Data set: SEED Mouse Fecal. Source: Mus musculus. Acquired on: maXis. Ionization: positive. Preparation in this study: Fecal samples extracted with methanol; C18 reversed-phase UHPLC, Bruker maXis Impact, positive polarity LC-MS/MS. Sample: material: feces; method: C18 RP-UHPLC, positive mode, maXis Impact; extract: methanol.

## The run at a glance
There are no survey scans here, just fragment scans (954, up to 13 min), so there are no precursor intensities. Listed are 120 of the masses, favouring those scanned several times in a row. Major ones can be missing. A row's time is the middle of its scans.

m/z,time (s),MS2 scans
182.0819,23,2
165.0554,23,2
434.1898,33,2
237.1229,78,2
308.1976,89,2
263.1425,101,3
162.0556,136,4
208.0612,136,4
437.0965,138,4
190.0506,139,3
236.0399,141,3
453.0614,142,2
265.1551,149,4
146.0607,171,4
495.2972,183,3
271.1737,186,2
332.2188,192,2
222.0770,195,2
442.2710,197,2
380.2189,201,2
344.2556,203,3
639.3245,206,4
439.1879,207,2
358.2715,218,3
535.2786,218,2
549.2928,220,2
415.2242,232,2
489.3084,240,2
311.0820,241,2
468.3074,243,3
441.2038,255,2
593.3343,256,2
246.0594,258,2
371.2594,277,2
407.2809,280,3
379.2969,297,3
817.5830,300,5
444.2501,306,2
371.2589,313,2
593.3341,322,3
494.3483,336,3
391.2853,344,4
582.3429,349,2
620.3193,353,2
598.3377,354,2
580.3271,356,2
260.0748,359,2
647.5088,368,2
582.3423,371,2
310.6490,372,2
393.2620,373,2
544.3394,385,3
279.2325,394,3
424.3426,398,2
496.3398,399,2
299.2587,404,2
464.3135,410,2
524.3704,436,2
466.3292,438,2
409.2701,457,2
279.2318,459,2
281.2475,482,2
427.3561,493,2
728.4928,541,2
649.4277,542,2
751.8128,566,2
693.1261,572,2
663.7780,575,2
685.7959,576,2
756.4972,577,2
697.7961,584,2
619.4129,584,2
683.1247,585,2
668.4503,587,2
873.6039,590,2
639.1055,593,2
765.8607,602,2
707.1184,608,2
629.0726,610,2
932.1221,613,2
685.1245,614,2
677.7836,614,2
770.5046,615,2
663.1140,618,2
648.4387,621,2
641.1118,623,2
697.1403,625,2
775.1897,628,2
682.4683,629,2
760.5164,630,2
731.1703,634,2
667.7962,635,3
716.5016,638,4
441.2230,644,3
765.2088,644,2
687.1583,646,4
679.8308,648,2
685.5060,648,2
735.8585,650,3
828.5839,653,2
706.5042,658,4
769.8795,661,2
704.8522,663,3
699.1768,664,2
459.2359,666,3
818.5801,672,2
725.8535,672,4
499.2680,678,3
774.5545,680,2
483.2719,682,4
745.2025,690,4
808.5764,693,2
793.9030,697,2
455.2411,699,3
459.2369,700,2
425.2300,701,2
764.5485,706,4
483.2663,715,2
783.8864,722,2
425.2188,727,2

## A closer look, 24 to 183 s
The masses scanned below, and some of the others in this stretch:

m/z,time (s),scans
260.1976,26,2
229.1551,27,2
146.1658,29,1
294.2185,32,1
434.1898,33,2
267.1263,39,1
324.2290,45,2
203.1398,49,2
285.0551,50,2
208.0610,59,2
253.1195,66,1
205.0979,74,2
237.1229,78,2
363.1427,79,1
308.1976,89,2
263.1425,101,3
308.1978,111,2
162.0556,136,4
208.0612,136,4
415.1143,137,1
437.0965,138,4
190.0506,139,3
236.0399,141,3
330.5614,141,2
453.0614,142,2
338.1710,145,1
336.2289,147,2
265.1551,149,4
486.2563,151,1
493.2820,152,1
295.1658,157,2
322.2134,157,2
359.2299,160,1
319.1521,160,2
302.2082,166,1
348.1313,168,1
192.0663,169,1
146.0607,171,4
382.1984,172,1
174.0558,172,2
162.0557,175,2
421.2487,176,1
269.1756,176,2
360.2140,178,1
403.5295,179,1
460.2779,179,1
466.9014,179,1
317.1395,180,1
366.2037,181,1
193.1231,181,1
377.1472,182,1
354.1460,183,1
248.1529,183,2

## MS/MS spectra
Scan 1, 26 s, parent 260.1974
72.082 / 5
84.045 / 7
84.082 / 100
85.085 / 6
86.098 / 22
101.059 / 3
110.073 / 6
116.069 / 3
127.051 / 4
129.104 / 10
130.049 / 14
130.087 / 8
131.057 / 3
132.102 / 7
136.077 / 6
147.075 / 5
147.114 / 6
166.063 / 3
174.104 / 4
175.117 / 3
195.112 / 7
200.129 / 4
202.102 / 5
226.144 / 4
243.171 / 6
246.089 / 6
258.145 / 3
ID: Ion C12H26N3O3+, likely [M+H]+ of C12H25N3O3; structure open. Class: Carboxylic acids and derivatives.
Possible structures for C12H25N3O3 [M+H]+ (probability): Lysyl-Isoleucine, CCC(C)C(NC(=O)C(N)CCCCN)C(=O)O: 0.09 | isoleucyl-lysine, CCC(C)C(N)C(=O)NC(CCCCN)C(=O)O: 0.05 | H-Lys-Leu-OH, CC(C)CC(NC(=O)C(N)CCCCN)C(=O)O: 0.05 | 6-amino-2-(2-aminohexanoylamino)hexanoic acid, CCCCC(N)C(=O)NC(CCCCN)C(=O)O: 0.03 | something else: 0.78
Peaks: 72.082 = C4H10N+ | 84.045 = C4H6NO+ | 84.082 = C5H10N+ | 86.098 = C5H12N+ | 110.073 = C5H8N3+ | 127.051 = C5H7N2O2+ | 129.104 = C6H13N2O+ | 130.049 = C5H8NO3+ | 130.087 = C6H12NO2+ | 132.102 = C6H14NO2+ | 136.077 = C8H10NO+ | 147.114 = C6H15N2O2+ | 200.129 = C10H18NO3+ | 243.171 = C12H23N2O3+

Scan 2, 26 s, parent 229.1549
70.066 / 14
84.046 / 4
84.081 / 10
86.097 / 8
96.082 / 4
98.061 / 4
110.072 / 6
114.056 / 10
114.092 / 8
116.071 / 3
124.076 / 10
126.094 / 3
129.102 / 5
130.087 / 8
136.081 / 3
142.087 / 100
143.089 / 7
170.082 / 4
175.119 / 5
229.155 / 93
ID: [M]+ of C11H21N2O3; best candidate, uncertain: Tmap, CC(C(=O)N1CCCC1C(=O)[O-])[N+](C)(C)C.
Possible structures (probability): Tmap, CC(C(=O)N1CCCC1C(=O)[O-])[N+](C)(C)C as [M]+: 0.65 | C[N+](C)(C)CCC(=O)N1CCCC1C(=O)O as [M]+ (in silico): 0.03 | something else: 0.32
Peaks: 70.066 = C4H8N+ | 84.081 = C5H10N+ | 86.097 = C5H12N+ | 96.082 = C6H10N+ | 114.056 = C5H8NO2+ | 114.092 = C6H12NO+ | 124.076 = C7H10NO+ | 129.102 = C6H13N2O+ | 130.087 = C6H12NO2+ | 142.087 = C7H12NO2+ | 170.082 = C8H12NO3+ | 229.155 = precursor

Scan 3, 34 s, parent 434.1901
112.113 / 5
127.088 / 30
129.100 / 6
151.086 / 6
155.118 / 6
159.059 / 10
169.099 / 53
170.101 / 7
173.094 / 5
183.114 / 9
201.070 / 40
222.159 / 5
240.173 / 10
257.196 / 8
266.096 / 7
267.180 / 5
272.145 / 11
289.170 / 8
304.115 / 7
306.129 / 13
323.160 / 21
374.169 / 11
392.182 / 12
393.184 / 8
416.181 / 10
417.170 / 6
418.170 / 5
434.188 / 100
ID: Ion C17H32N5O4S2+, likely [M+H]+ of C17H31N5O4S2; structure open. A better scan would help confirm this.
Peaks: 112.113 = C7H14N+ | 127.088 = C6H11N2O+ | 155.118 = C8H15N2O+ | 159.059 = C6H11N2OS+ | 169.099 = C8H13N2O2+ | 173.094 = C7H13N2O3+ | 183.114 = C9H15N2O2+ | 240.173 = C12H22N3O2+ | 266.096 = C12H16N3O2S+ | 272.145 = C12H22N3O2S+ | 306.129 = C15H20N3O2S+ | 323.160 = C12H27N4O2S2+ | 374.169 = C15H28N5O2S2+ | 392.182 = C15H30N5O3S2+ | 416.181 = C17H30N5O3S2+ | 434.188 = precursor

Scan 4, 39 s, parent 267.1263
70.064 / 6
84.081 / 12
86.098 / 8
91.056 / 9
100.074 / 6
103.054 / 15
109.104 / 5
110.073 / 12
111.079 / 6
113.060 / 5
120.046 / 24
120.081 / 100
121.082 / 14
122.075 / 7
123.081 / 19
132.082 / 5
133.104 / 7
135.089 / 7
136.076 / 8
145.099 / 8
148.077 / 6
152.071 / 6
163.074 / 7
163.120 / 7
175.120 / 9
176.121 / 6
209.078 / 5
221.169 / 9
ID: Low-mass fragments fit 132.082 C9H10N+, 120.081 C8H10N+, 91.056 C7H7+, 86.098 C5H12N+, 84.081 C5H10N+, 70.064 C4H8N+.

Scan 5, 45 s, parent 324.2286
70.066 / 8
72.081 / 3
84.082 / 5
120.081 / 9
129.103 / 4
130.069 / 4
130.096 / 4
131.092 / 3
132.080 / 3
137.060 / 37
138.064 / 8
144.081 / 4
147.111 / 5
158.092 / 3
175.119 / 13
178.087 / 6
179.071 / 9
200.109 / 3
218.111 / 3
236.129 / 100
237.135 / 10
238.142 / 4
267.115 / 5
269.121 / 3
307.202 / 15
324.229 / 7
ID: Ion C17H30N3O3+, likely [M+H]+ of C17H29N3O3; structure open. A better scan would help confirm this.
Possible structures for C17H29N3O3 [M+H]+ (probability): COc1cc(CCC(=O)NCCCNCCCCN)ccc1O (in silico): 0.17 | COc1cc(CCC(=O)NCCCCNCCCN)ccc1O (in silico): 0.03 | something else: 0.80
Peaks: 70.066 = C4H8N+ | 84.082 = C5H10N+ | 120.081 = C8H10N+ | 129.103 = C6H13N2O+ | 137.060 = C8H9O2+ | 178.087 = C10H12NO2+ | 179.071 = C10H11O3+ | 236.129 = C13H18NO3+ | 307.202 = C17H27N2O3+ | 324.229 = precursor

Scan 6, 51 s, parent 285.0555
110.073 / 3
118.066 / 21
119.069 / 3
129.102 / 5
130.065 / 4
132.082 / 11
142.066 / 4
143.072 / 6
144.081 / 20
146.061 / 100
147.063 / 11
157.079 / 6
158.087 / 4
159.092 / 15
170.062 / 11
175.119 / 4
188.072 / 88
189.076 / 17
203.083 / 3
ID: Likely 3-(1H-indol-3-yl)-2-(sulfoamino)propanoic acid, O=C(O)C(Cc1c[nH]c2ccccc12)NS(=O)(=O)O (C11H12N2O5S, [M+H]+).
Possible structures for C11H12N2O5S [M+H]+ (probability): 3-(1H-indol-3-yl)-2-(sulfoamino)propanoic acid, O=C(O)C(Cc1c[nH]c2ccccc12)NS(=O)(=O)O: 0.73 | something else: 0.27
Peaks: 118.066 = C8H8N+ from *c1c[nH]c2ccccc12 | 132.082 = C9H10N+ from *Cc1c[nH]c2ccccc12 | 143.072 = C7H11O3+ | 144.081 = C10H10N+ | 146.061 = C9H8NO+ | 159.092 = C10H11N2+ tryptophan immonium | 188.072 = C11H10NO2+ from *C(Cc1c[nH]c2ccccc12)C(=O)O

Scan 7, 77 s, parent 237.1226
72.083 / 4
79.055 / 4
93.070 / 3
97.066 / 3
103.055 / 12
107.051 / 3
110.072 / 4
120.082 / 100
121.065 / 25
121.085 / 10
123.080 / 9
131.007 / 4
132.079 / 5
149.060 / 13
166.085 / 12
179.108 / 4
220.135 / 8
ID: Ion C12H17N2O3+, likely [M+H]+ of C12H16N2O3; structure open. Class: Carboxylic acids and derivatives. A better scan would help confirm this.
Possible structures for C12H16N2O3 [M+H]+ (probability): Ala-phe, CC(N)C(=O)NC(Cc1ccccc1)C(=O)O: 0.25 | beta-Ala-Phe, NCCC(=O)NC(Cc1ccccc1)C(=O)O: 0.05 | something else: 0.70
Peaks: 79.055 = C6H7+ | 103.055 = C8H7+ | 120.082 = C8H10N+ | 121.065 = C8H9O+ | 123.080 = C8H11O+ | 149.060 = C9H9O2+ | 179.108 = C11H15O2+

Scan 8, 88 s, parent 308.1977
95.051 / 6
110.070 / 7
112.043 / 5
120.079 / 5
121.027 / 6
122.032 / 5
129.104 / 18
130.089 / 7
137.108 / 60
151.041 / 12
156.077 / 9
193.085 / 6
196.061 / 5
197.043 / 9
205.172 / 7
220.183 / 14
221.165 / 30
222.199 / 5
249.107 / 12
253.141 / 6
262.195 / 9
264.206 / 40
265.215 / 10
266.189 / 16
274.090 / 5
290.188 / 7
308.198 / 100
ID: Ion C16H26N3O3+, likely [M+H]+ of C16H25N3O3; structure open. A better scan would help confirm this.
Peaks: 95.051 = C6H7O+ | 129.104 = C6H13N2O+ | 137.108 = C8H13N2+ | 151.041 = C8H7O3+ | 156.077 = C6H10N3O2+ | 205.172 = C13H21N2+ | 220.183 = C13H22N3+ | 221.165 = C13H21N2O+ | 262.195 = C15H24N3O+ | 266.189 = C14H24N3O2+ | 290.188 = C16H24N3O2+ | 308.198 = precursor

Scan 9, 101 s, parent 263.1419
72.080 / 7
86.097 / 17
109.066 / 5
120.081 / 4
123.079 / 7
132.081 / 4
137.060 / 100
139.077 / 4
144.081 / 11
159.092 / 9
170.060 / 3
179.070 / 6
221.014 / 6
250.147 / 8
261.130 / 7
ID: Ion C11H23N2O3S+, likely [M+H]+ of C11H22N2O3S; structure open. A better scan would help confirm this.
Peaks: 72.080 = C4H10N+ | 86.097 = C5H12N+ | 109.066 = C7H9O+ | 120.081 = C8H10N+ | 132.081 = C9H10N+ | 137.060 = C8H9O2+ | 144.081 = C10H10N+ | 159.092 = C10H11N2+

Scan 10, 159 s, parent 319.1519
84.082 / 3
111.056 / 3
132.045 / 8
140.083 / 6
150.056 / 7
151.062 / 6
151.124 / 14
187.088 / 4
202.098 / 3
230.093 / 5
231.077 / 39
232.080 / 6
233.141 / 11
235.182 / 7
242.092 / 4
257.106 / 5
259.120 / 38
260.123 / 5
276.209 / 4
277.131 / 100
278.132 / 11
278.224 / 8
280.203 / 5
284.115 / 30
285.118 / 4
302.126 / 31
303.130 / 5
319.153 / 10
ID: Best ion formula, uncertain: C14H19N6O3+. A better scan would help confirm this.
Peaks: 132.045 = C8H6NO+ | 140.083 = C6H10N3O+ | 150.056 = C8H8NO2+ | 151.062 = C6H7N4O+ | 151.124 = C9H15N2+ | 187.088 = C11H11N2O+ | 230.093 = C12H12N3O2+ | 231.077 = C12H11N2O3+ | 233.141 = C12H17N4O+ | 257.106 = C13H13N4O2+ | 259.120 = C13H15N4O2+ | 277.131 = C13H17N4O3+ | 284.115 = C14H14N5O2+ | 302.126 = C14H16N5O3+ | 319.153 = precursor

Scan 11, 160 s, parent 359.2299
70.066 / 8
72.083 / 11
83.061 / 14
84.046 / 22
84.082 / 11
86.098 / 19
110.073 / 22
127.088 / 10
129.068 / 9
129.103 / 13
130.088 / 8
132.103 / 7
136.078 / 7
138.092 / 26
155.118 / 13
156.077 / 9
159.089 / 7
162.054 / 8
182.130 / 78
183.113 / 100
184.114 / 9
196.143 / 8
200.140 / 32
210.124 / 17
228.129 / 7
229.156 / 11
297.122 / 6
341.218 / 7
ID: Tentatively Gln-Val-Leu, CC(C)CC(NC(=O)C(NC(=O)C(N)CCC(N)=O)C(C)C)C(=O)O or a related isomer (C16H30N4O5, [M+H]+).
Possible structures for C16H30N4O5 [M+H]+ (probability): Gln-Val-Leu, CC(C)CC(NC(=O)C(NC(=O)C(N)CCC(N)=O)C(C)C)C(=O)O: 0.37 | Gln-Val-Ile, CCC(C)C(NC(=O)C(NC(=O)C(N)CCC(N)=O)C(C)C)C(=O)O: 0.11 | something else: 0.52
Peaks: 70.066 = C4H8N+ | 83.061 = C4H7N2+ | 84.046 = C4H6NO+ | 84.082 = C5H10N+ | 86.098 = C5H12N+ | 110.073 = C5H8N3+ | 127.088 = C6H11N2O+ | 129.103 = C6H13N2O+ | 130.088 = C6H12NO2+ | 132.103 = C6H14NO2+ | 138.092 = C8H12NO+ | 155.118 = C8H15N2O+ | 156.077 = C6H10N3O2+ | 159.089 = C5H11N4O2+ | 182.130 = C9H16N3O+ | 183.113 = C9H15N2O2+ | 200.140 = C9H18N3O2+ | 210.124 = C10H16N3O2+ | 229.156 = C11H21N2O3+ | 341.218 = C16H29N4O4+

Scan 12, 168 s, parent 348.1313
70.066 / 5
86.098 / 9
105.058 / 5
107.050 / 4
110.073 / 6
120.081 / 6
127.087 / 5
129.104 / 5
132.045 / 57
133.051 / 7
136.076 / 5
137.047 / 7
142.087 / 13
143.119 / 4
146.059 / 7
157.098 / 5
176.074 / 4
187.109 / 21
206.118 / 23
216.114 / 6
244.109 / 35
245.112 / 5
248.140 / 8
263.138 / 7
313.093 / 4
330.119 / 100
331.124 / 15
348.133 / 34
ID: Low-mass fragments fit 120.081 C8H10N+.

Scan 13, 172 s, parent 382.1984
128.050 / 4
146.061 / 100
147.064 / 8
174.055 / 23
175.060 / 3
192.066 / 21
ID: Best ion formula, uncertain: C16H29N3NaO6+. Another ion of the same compound would help confirm this.
Peaks: 128.050 = C9H6N+ | 146.061 = C9H8NO+ | 174.055 = C10H8NO2+ | 192.066 = C10H10NO3+

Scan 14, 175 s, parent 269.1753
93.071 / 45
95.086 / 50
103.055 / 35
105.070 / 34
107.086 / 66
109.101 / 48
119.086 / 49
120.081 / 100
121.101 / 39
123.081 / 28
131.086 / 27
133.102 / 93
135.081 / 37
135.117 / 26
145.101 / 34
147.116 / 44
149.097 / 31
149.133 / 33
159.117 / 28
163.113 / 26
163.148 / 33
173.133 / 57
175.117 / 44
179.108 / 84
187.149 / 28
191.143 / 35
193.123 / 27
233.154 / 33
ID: Neutral losses: 2 H2O to 233.154. Low-mass fragments fit 149.133 C11H17+, 135.117 C10H15+, 133.102 C10H13+, 120.081 C8H10N+, 119.086 C9H11+, 107.086 C8H11+, 95.086 C7H11+, 93.071 C7H9+.

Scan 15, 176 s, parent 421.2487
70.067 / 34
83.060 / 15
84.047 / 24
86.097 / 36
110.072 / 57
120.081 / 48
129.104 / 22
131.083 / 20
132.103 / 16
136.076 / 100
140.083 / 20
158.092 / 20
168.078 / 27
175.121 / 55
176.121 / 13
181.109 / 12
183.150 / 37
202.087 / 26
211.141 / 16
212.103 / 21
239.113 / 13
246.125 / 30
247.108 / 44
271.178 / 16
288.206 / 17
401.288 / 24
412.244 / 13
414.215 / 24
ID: Low-mass fragments fit 120.081 C8H10N+, 86.097 C5H12N+, 70.067 C4H8N+.

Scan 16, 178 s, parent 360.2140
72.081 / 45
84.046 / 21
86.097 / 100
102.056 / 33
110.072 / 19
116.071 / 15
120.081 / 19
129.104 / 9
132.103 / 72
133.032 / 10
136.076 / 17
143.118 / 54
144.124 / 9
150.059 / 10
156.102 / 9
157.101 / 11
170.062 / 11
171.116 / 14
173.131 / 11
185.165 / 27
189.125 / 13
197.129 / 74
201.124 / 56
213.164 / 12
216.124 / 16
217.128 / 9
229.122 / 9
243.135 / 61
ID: Ion C16H30N3O6+, likely [M+H]+ of C16H29N3O6; structure open.
Possible structures for C16H29N3O6 [M+H]+ (probability): Val-Glu-Leu, CC(C)CC(NC(=O)C(CCC(=O)O)NC(=O)C(N)C(C)C)C(=O)O: 0.11 | Glu-Leu-Val, CC(C)CC(NC(=O)C(N)CCC(=O)O)C(=O)NC(C(=O)O)C(C)C: 0.06 | Val-Glu-Ile, CCC(C)C(NC(=O)C(CCC(=O)O)NC(=O)C(N)C(C)C)C(=O)O: 0.06 | Glu-Val-Leu, CC(C)CC(NC(=O)C(NC(=O)C(N)CCC(=O)O)C(C)C)C(=O)O: 0.04 | Glu-Ile-Val, CCC(C)C(NC(=O)C(N)CCC(=O)O)C(=O)NC(C(=O)O)C(C)C: 0.03 | something else: 0.70
Peaks: 72.081 = C4H10N+ | 84.046 = C4H6NO+ | 86.097 = C5H12N+ | 102.056 = C4H8NO2+ | 110.072 = C5H8N3+ | 116.071 = C5H10NO2+ | 120.081 = C8H10N+ | 129.104 = C6H13N2O+ | 132.103 = C6H14NO2+ | 136.076 = C8H10NO+ | 143.118 = C7H15N2O+ | 156.102 = C8H14NO2+ | 157.101 = C12H13+ | 170.062 = C11H8NO+ | 185.165 = C10H21N2O+ | 189.125 = C8H17N2O3+ | 197.129 = C10H17N2O2+ | 201.124 = C9H17N2O3+ | 216.124 = C10H18NO4+ | 243.135 = C11H19N2O4+

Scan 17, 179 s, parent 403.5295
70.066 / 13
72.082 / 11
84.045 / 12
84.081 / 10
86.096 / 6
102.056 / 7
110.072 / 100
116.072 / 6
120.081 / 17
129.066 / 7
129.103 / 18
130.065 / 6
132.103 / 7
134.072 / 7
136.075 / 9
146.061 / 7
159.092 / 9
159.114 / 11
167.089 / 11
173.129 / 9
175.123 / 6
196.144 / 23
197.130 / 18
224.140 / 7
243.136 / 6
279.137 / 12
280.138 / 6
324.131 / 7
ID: Low-mass fragments fit 120.081 C8H10N+, 116.072 C5H10NO2+, 102.056 C4H8NO2+, 86.096 C5H12N+, 84.081 C5H10N+, 84.045 C4H6NO+, 72.082 C4H10N+, 70.066 C4H8N+.

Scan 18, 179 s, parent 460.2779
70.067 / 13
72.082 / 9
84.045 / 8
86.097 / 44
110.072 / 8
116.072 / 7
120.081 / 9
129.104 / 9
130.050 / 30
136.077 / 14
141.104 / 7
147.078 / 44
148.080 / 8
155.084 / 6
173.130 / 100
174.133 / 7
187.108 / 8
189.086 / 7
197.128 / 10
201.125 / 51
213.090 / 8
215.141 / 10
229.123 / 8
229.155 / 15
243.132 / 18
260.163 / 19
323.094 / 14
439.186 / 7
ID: Ion C20H38N5O7+, likely [M+H]+ of C20H37N5O7; structure open.
Peaks: 72.082 = C4H10N+ | 84.045 = C4H6NO+ | 86.097 = C5H12N+ | 110.072 = C5H8N3+ | 116.072 = C5H10NO2+ | 120.081 = C8H10N+ | 129.104 = C6H13N2O+ | 130.050 = C5H8NO3+ | 136.077 = C8H10NO+ | 141.104 = C7H13N2O+ | 147.078 = C5H11N2O3+ | 173.130 = C8H17N2O2+ | 187.108 = C8H15N2O3+ | 201.125 = C9H17N2O3+ | 213.090 = C9H13N2O4+ | 215.141 = C10H19N2O3+ | 229.123 = C15H17O2+ | 229.155 = C11H21N2O3+ | 243.132 = C6H19N4O6+ | 260.163 = C11H22N3O4+

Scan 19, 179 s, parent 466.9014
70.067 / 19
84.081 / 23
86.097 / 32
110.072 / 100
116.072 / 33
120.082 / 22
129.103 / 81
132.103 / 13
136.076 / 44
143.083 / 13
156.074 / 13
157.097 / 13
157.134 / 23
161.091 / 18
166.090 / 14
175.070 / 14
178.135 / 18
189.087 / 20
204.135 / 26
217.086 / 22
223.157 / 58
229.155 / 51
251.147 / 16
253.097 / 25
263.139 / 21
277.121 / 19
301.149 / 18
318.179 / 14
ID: Low-mass fragments fit 120.082 C8H10N+, 116.072 C5H10NO2+, 86.097 C5H12N+, 84.081 C5H10N+, 70.067 C4H8N+.

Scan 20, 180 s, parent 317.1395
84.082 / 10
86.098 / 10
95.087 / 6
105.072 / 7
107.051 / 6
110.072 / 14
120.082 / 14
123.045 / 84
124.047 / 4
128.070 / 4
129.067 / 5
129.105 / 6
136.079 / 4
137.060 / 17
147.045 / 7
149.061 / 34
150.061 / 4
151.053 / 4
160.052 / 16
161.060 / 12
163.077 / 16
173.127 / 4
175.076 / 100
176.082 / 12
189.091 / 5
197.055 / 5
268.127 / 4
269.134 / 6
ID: Low-mass fragments fit 120.082 C8H10N+, 95.087 C7H11+, 86.098 C5H12N+, 84.082 C5H10N+.

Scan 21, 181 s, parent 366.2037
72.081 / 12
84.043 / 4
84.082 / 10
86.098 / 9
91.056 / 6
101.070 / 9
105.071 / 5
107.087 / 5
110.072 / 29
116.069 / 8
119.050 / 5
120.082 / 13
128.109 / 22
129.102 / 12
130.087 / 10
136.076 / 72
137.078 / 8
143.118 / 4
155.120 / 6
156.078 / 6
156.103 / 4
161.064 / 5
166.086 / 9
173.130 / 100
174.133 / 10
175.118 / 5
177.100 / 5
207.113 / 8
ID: Ion C18H28N3O5+, likely [M+H]+ of C18H27N3O5; structure open.
Peaks: 72.081 = C4H10N+ | 84.082 = C5H10N+ | 86.098 = C5H12N+ | 101.070 = C4H9N2O+ | 105.071 = C8H9+ | 107.087 = C8H11+ | 110.072 = C5H8N3+ | 119.050 = C8H7O+ | 120.082 = C8H10N+ | 128.109 = C7H14NO+ | 129.102 = C6H13N2O+ | 130.087 = C6H12NO2+ | 136.076 = C8H10NO+ | 143.118 = C7H15N2O+ | 155.120 = C8H15N2O+ | 156.078 = C6H10N3O2+ | 156.103 = C8H14NO2+ | 166.086 = C9H12NO2+ | 173.130 = C8H17N2O2+ | 207.113 = C11H15N2O2+

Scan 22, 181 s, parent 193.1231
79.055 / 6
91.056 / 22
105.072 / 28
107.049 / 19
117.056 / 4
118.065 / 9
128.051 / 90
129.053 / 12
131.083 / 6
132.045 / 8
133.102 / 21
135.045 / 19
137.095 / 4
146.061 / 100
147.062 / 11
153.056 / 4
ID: Ion formula C12H17O2+; adduct and structure open. Some main peaks are unassigned, so the spectrum may be mixed.

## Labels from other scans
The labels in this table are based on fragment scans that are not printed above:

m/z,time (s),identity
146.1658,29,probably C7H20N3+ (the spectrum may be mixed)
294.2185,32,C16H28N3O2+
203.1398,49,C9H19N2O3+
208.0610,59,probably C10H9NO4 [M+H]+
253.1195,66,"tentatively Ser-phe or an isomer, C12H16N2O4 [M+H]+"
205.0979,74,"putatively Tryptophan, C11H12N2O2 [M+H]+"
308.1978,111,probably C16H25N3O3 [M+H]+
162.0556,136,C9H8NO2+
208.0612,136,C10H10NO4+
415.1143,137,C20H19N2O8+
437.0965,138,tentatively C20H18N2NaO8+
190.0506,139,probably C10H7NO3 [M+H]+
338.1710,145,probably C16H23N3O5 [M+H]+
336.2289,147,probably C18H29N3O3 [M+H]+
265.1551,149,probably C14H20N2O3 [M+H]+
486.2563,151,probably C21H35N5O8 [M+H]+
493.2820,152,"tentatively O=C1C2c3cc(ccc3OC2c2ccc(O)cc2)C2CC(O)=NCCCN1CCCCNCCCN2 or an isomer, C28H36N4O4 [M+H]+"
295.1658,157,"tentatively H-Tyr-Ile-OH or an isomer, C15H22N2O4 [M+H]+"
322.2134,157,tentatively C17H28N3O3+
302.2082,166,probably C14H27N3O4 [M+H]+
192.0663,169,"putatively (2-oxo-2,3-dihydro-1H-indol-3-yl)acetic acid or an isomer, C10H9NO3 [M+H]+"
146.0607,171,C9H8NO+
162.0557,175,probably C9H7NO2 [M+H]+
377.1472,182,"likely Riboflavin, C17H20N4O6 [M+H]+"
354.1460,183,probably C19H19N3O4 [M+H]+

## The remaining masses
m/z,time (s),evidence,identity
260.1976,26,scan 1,probably C12H25N3O3 [M+H]+
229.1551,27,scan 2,"tentatively Tmap, C11H21N2O3 [M]+"
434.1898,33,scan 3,probably C17H31N5O4S2 [M+H]+
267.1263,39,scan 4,unassigned
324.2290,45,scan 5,probably C17H29N3O3 [M+H]+
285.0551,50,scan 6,"likely 3-(1H-indol-3-yl)-2-(sulfoamino)propanoic acid, C11H12N2O5S [M+H]+"
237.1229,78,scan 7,probably C12H16N2O3 [M+H]+
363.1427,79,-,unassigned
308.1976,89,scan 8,probably C16H25N3O3 [M+H]+
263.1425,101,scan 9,probably C11H22N2O3S [M+H]+
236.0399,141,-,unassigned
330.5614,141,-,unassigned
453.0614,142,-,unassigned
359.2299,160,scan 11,"tentatively Gln-Val-Leu or an isomer, C16H30N4O5 [M+H]+"
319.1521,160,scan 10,tentatively C14H19N6O3+
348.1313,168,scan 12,unassigned
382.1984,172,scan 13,tentatively C16H29N3NaO6+
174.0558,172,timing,"probably [M+H-H2O]+ of the molecule that gives 192.0663 (putatively (2-oxo-2,3-dihydro-1H-indol-3-yl)acetic acid or an isomer)"
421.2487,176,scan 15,unassigned
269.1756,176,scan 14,unassigned
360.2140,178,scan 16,probably C16H29N3O6 [M+H]+
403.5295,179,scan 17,unassigned
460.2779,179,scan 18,probably C20H37N5O7 [M+H]+
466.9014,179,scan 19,unassigned
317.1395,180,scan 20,unassigned
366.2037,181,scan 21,probably C18H27N3O5 [M+H]+
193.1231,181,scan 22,probably C12H17O2+ (the spectrum may be mixed)
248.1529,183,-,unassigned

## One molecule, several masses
- At 169 s, 2 masses probably come from one molecule, putatively (2-oxo-2,3-dihydro-1H-indol-3-yl)acetic acid or an isomer (C10H9NO3): 192.0663 [M+H]+ and 174.0558 [M+H-H2O]+.